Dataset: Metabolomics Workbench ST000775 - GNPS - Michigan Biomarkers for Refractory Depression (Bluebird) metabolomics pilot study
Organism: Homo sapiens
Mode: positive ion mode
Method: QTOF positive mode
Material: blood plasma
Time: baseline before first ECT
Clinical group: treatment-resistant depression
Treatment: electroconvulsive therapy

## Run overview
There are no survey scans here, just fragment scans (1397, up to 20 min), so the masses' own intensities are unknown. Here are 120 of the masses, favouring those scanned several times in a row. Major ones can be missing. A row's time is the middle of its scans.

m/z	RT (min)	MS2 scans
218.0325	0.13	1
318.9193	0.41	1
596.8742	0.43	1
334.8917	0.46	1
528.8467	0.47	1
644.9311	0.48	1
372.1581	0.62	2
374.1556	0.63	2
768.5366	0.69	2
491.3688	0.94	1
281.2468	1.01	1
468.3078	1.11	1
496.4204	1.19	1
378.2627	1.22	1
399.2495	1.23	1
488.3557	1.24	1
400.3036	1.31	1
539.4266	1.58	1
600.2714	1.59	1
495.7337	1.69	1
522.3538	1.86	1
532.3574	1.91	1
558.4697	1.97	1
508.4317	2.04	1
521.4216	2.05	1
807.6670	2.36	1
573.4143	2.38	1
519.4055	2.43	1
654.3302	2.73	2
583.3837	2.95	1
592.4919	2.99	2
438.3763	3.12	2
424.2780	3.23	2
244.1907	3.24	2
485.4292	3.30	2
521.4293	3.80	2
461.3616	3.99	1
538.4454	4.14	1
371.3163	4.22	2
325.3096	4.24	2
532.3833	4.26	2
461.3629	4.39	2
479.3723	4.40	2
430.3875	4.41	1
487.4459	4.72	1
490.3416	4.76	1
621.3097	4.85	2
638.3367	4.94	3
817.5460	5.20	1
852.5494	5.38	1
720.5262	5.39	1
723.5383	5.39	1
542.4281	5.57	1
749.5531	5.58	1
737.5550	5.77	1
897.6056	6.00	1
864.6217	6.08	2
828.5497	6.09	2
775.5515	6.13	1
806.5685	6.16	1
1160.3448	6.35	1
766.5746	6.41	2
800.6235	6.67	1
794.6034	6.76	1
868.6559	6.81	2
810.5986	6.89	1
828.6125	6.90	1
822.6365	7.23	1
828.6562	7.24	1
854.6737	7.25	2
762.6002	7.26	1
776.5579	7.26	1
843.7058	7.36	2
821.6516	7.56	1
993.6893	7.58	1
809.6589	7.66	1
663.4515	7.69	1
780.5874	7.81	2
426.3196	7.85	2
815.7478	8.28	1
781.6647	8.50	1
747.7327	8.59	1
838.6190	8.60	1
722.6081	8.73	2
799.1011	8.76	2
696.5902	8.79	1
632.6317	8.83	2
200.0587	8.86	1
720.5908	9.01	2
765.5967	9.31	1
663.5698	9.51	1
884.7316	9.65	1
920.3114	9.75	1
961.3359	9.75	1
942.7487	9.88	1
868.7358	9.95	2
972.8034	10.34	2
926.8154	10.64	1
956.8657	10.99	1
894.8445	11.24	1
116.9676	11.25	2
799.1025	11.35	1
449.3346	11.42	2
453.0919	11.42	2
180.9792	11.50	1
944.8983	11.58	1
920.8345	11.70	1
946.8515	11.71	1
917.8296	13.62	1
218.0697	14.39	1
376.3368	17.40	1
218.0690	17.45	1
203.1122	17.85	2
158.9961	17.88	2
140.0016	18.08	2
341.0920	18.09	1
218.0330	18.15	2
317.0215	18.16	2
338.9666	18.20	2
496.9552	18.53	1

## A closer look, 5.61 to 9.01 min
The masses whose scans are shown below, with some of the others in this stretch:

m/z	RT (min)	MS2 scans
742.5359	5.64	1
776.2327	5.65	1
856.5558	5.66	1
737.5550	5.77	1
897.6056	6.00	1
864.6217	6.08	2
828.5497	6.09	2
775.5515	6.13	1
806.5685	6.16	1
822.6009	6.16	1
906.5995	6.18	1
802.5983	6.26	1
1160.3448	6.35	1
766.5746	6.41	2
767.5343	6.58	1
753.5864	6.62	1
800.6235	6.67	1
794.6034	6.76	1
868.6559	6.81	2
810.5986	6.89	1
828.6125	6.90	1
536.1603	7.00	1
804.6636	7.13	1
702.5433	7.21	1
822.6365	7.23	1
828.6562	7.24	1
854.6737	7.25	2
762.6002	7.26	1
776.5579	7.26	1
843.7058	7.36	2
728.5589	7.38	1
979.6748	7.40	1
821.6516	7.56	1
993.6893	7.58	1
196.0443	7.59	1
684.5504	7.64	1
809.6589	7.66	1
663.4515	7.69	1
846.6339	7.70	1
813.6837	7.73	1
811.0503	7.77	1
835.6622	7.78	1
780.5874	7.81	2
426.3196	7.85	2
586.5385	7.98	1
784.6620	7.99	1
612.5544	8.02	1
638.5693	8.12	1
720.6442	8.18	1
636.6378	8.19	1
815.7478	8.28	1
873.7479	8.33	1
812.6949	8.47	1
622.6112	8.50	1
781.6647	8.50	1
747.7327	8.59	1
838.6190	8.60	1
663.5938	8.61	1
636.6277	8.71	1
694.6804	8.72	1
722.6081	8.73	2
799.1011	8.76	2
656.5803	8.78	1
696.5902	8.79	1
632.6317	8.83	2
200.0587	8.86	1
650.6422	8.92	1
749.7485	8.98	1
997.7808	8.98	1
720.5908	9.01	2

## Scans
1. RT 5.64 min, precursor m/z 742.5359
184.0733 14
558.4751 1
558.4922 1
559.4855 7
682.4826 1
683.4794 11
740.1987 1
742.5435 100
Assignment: Ion formula probably C41H77NO8P+. Class: Glycerophospholipids.
Peak assignments:
- 742.5435 C41H77NO8P+ precursor
- 682.4826 C38H69NO7P+ loss of C3H8O
- 558.4922 C36H64NO3+
- 184.0733 C5H15NO4P+

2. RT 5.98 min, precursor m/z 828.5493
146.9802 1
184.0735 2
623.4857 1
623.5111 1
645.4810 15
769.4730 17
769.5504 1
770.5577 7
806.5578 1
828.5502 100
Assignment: The ion is C46H80NNaO8P+.

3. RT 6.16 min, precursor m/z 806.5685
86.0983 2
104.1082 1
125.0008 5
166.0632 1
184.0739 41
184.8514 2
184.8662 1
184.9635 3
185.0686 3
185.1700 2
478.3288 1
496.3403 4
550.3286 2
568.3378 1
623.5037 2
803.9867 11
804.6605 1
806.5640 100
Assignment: Level 3: PC 38:6 | C46H80NO8P | [M+H]+.
Peak assignments:
- 806.5640 C46H81NO8P+ precursor
- 550.3286 C30H49NO6P+
- 184.0739 C5H15NO4P+
- 125.0008 C2H6O4P+

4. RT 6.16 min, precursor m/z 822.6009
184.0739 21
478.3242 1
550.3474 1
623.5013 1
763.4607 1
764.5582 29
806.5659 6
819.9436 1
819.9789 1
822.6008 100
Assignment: Ion formula probably C47H85NO8P+. Class: Glycerophospholipids. This scan alone may not settle the call.
Peak assignments:
- 822.6008 C47H85NO8P+ precursor
- 764.5582 C44H79NO7P+ loss of C3H6O
- 184.0739 C5H15NO4P+

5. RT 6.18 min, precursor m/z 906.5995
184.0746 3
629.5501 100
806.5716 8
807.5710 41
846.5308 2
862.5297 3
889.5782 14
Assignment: Ion formula probably C47H89NO13P+. Class: Glycerophospholipids.
Peak assignments:
- 889.5782 C47H86O13P+ loss of NH3
- 806.5716 C46H81NO8P+
- 629.5501 C41H73O4+

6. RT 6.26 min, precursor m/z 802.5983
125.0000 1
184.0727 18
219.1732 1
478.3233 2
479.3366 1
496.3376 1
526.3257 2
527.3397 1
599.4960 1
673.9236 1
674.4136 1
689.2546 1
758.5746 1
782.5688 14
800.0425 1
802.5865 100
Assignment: Likely formula C44H84NO9P ([M+H]+, ion C44H85NO9P+). This scan alone may not settle the call.
Peak assignments:
- 758.5746 C42H81NO8P+ loss of C2H4O
- 479.3366 C28H47O6+
- 184.0727 C5H15NO4P+

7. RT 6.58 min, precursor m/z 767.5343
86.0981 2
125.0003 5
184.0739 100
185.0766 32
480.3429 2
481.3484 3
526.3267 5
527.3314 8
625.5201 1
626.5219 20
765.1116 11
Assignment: Ion formula probably C43H77NO8P+. Class: Glycerophospholipids. The selected precursor is its M+1 isotope peak.

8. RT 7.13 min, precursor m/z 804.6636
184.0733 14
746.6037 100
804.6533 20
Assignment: Ion formula probably C45H92N2O7P+. The selected precursor is its M+1 isotope peak.

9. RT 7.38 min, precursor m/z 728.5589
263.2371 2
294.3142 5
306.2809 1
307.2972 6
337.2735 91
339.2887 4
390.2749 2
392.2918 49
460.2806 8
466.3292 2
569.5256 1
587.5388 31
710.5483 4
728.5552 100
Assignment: Tentatively the lipid PE O-36:3 (C41H78NO7P, [M+H]+).
Peak assignments:
- 728.5552 C41H79NO7P+ precursor
- 710.5483 C41H77NO6P+ loss of H2O
- 587.5388 C39H71O3+
- 460.2806 C23H43NO6P+
- 392.2918 C20H43NO4P+
- 339.2887 C21H39O3+
- 337.2735 C21H37O3+

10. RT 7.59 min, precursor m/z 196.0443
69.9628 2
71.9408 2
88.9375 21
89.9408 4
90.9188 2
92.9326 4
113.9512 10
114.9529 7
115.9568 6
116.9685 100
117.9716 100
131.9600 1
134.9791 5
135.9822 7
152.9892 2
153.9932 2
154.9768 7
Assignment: Reads as inorganic or metal-containing ion.

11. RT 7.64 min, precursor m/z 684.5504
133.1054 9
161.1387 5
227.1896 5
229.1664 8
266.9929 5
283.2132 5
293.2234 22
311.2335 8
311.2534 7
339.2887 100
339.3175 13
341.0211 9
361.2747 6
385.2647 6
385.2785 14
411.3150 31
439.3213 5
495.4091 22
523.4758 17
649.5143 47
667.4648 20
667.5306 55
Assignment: Ion formula probably C43H74NO5+.
Peak assignments:
- 667.5306 C43H71O5+ loss of NH3
- 495.4091 C33H53NO2+•
- 439.3213 C29H43O3+
- 411.3150 C27H41NO2+•
- 361.2747 C23H37O3+
- 339.2887 C21H39O3+

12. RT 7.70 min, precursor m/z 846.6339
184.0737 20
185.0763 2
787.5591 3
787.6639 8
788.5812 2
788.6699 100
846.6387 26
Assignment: Ion formula probably C48H90NNaO7P+. Another ion of the same compound would help confirm this. Much of the strong signal is not assigned to this ion.

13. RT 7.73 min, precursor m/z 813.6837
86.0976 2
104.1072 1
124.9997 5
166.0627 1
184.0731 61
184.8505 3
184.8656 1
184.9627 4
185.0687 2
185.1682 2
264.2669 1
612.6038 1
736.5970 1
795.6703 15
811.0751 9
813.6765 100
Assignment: sphingomyelin; SM 42:2;O2; C47H93N2O6P; [M+H]+.
Peak assignments:
- 185.0687 C4H14N2O4P+
- 184.0731 C5H15NO4P+
- 124.9997 C2H6O4P+

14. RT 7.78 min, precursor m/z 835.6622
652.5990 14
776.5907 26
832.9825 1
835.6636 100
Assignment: Appears at about the same time as scan 13, and together they fit one molecule, C47H93N2O6P, as [M+H]+ there and [M+Na]+ here. Lipid SM 42:2;O2 (C47H93N2O6P, [M+Na]+); chains and positions are not fixed.
Peak assignments:
- 835.6636 C47H93N2NaO6P+ precursor
- 776.5907 C44H84NNaO6P+ loss of C3H9N

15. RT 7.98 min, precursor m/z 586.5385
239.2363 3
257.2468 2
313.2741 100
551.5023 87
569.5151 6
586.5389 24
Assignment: Level 3: DG 16:0_16:0 | C35H68O5 | [M+NH4]+.
Peak assignments:
- 586.5389 C35H72NO5+ precursor
- 569.5151 C35H69O5+ loss of NH3
- 551.5023 C35H67O4+ loss of H2O + NH3
- 313.2741 C19H37O3+

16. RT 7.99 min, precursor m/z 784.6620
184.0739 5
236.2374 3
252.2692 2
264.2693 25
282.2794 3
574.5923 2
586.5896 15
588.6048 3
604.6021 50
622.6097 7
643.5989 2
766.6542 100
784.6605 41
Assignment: Likely formula C46H89NO8 ([M+H]+, ion C46H90NO8+). Class: Sphingolipids.
Peak assignments:
- 784.6605 C46H90NO8+ precursor
- 766.6542 C46H88NO7+ loss of H2O
- 604.6021 C40H78NO2+
- 264.2693 C18H34N+

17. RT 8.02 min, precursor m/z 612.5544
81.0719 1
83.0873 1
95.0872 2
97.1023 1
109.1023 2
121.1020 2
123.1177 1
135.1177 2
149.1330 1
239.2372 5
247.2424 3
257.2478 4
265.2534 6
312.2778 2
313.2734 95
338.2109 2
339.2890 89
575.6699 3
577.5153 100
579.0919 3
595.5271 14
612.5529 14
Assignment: Fragments are those of a diacylglycerol. Mass fits DG 16:0_18:1, C37H70O5, as [M+NH4]+.
Peak assignments:
- 612.5529 C37H74NO5+ precursor
- 339.2890 C21H39O3+
- 313.2734 C19H37O3+
- 265.2534 C18H33O+
- 239.2372 C16H31O+

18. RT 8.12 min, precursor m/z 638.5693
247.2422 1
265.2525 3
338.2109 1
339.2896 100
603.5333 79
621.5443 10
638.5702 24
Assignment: [M+NH4]+ of DG 18:1_18:1, C39H72O5 (rule-based lipid annotation).
Peak assignments:
- 638.5702 C39H76NO5+ precursor
- 621.5443 C39H73O5+ loss of NH3
- 603.5333 C39H71O4+ loss of H2O + NH3
- 339.2896 C21H39O3+

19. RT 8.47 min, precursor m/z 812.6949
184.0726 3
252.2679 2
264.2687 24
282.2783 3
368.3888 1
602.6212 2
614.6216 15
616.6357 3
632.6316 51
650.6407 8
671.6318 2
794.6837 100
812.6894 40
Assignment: Likely formula C48H93NO8 ([M+H]+, ion C48H94NO8+). Class: Sphingolipids.
Peak assignments:
- 794.6837 C48H92NO7+ loss of H2O
- 632.6316 C42H82NO2+
- 614.6216 C42H80NO+
- 264.2687 C18H34N+

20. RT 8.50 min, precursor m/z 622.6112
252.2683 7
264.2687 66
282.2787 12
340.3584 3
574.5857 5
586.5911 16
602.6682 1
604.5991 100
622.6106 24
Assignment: ceramide; Cer 18:1;O2/22:0; C40H79NO3; [M+H]+.
Peak assignments:
- 622.6106 C40H80NO3+ precursor
- 586.5911 C40H76NO+ loss of 2 H2O
- 282.2787 C18H36NO+
- 264.2687 C18H34N+
- 252.2683 C17H34N+

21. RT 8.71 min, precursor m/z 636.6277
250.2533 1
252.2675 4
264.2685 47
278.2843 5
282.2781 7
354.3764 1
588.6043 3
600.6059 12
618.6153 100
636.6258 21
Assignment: ceramide; Cer 18:1;O2/23:0; C41H81NO3; [M+H]+.
Peak assignments:
- 636.6258 C41H82NO3+ precursor
- 600.6059 C41H78NO+ loss of 2 H2O
- 282.2781 C18H36NO+
- 278.2843 C19H36N+
- 264.2685 C18H34N+

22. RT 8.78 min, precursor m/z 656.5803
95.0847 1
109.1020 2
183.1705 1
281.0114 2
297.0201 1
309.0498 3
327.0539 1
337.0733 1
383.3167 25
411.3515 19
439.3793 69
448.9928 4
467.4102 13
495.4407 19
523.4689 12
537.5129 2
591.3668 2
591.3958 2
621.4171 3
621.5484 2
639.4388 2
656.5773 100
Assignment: Level 3: TG 36:0 | C39H74O6 | [M+NH4]+.
Peak assignments:
- 656.5773 C39H78NO6+ precursor
- 495.4407 C31H59O4+
- 467.4102 C29H55O4+
- 439.3793 C27H51O4+
- 383.3167 C23H43O4+

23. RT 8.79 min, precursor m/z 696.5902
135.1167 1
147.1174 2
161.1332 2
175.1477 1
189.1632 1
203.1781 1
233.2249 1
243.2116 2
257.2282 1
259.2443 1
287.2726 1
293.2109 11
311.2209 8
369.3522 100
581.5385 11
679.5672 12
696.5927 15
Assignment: Likely formula C45H74O4 ([M+NH4]+, ion C45H78NO4+). Class: Steroids and steroid derivatives.
Peak assignments:
- 696.5927 C45H78NO4+ precursor
- 679.5672 C45H75O4+ loss of NH3
- 369.3522 C27H45+
- 311.2209 C18H31O4+
- 293.2109 C18H29O3+

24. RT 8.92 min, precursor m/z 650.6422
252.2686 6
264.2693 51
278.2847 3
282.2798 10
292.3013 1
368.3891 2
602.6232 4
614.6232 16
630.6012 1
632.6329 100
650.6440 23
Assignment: ceramide; Cer 18:1;O2/24:0; C42H83NO3; [M+H]+.
Peak assignments:
- 650.6440 C42H84NO3+ precursor
- 632.6329 C42H82NO2+ loss of H2O
- 614.6232 C42H80NO+ loss of 2 H2O
- 602.6232 C41H80NO+ loss of CH4O2
- 282.2798 C18H36NO+
- 264.2693 C18H34N+
- 252.2686 C17H34N+

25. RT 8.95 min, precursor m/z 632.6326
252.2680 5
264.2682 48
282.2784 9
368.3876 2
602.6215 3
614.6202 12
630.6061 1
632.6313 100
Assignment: The ion is C42H82NO2+. Class: Sphingolipids.
Peak assignments:
- 632.6313 C42H82NO2+ precursor
- 602.6215 C41H80NO+ loss of CH2O
- 282.2784 C18H36NO+
- 264.2682 C18H34N+
- 252.2680 C17H34N+

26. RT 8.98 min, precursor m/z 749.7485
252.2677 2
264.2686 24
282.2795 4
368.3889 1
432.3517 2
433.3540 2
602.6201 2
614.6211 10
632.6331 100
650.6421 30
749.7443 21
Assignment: Lipid Cer 48:2;O2 (C48H93NO3, [M+NH4]+); chains and positions are not fixed.
Peak assignments:
- 749.7443 C48H97N2O3+ precursor
- 650.6421 C42H84NO3+ loss of C6H13N
- 632.6331 C42H82NO2+
- 264.2686 C18H34N+

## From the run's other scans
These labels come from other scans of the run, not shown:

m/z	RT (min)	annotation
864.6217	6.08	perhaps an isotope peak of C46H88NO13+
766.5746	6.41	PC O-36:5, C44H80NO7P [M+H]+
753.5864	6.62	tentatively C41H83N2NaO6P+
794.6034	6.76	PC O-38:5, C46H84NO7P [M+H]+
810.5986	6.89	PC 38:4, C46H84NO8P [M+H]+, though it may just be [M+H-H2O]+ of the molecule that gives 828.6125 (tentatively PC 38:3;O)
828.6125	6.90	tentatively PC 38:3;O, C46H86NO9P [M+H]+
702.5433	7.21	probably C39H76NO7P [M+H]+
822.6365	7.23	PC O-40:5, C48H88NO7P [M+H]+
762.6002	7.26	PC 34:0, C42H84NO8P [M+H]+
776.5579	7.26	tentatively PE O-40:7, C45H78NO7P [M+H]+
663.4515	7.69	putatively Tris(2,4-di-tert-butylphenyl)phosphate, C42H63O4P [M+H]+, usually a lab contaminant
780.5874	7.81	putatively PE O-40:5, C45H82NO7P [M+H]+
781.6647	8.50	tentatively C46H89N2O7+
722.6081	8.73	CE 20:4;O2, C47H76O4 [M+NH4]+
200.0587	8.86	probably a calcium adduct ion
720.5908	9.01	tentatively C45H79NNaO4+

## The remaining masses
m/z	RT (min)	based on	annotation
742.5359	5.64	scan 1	tentatively C41H77NO8P+
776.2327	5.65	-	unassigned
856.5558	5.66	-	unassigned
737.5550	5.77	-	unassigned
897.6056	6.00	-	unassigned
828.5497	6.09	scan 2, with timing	probably [M+Na]+ of the molecule that gives 806.5685 (PC 38:6)
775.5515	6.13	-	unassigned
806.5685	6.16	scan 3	PC 38:6, C46H80NO8P [M+H]+
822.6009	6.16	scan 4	tentatively C47H85NO8P+
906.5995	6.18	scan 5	tentatively C47H89NO13P+
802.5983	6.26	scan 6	probably C44H84NO9P [M+H]+
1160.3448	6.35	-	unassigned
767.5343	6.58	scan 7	perhaps an isotope peak of C43H77NO8P+
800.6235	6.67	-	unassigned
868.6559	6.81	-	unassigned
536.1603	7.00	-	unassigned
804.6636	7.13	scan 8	perhaps an isotope peak of C45H92N2O7P+
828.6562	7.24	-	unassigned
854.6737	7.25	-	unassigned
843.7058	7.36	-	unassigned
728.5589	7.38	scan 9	tentatively PE O-36:3, C41H78NO7P [M+H]+
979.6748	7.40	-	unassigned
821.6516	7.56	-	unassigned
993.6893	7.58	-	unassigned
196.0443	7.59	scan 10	probably an inorganic or metal-containing ion
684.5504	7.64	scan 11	tentatively C43H74NO5+
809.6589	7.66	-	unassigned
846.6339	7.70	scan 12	tentatively C48H90NNaO7P+ (the spectrum may be mixed)
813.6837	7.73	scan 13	SM 42:2;O2, C47H93N2O6P [M+H]+
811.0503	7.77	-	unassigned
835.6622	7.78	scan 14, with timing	probably [M+Na]+ of the molecule that gives 813.6837 (SM 42:2;O2)
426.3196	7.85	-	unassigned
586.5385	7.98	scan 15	DG 16:0_16:0, C35H68O5 [M+NH4]+
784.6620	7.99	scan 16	probably C46H89NO8 [M+H]+
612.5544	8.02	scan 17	DG 16:0_18:1, C37H70O5 [M+NH4]+
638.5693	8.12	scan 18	DG 18:1_18:1, C39H72O5 [M+NH4]+
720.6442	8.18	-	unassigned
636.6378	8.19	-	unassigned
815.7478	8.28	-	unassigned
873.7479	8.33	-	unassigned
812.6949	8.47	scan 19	probably C48H93NO8 [M+H]+
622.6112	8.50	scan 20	Cer 18:1;O2/22:0, C40H79NO3 [M+H]+
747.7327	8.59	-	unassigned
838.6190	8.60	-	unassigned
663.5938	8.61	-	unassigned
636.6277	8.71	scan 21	Cer 18:1;O2/23:0, C41H81NO3 [M+H]+
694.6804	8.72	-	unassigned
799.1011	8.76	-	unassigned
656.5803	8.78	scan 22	TG 36:0, C39H74O6 [M+NH4]+
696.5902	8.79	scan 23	probably C45H74O4 [M+NH4]+
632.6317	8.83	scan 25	C42H82NO2+
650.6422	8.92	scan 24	Cer 18:1;O2/24:0, C42H83NO3 [M+H]+
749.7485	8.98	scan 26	Cer 48:2;O2, C48H93NO3 [M+NH4]+
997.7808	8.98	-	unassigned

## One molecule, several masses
- At 6.16 min, 2 masses probably come from one molecule, PC 38:6 (C46H80NO8P): 806.5685 [M+H]+ and 828.5497 [M+Na]+.
- At 7.73 min, 2 masses probably come from one molecule, SM 42:2;O2 (C47H93N2O6P): 813.6837 [M+H]+ and 835.6622 [M+Na]+.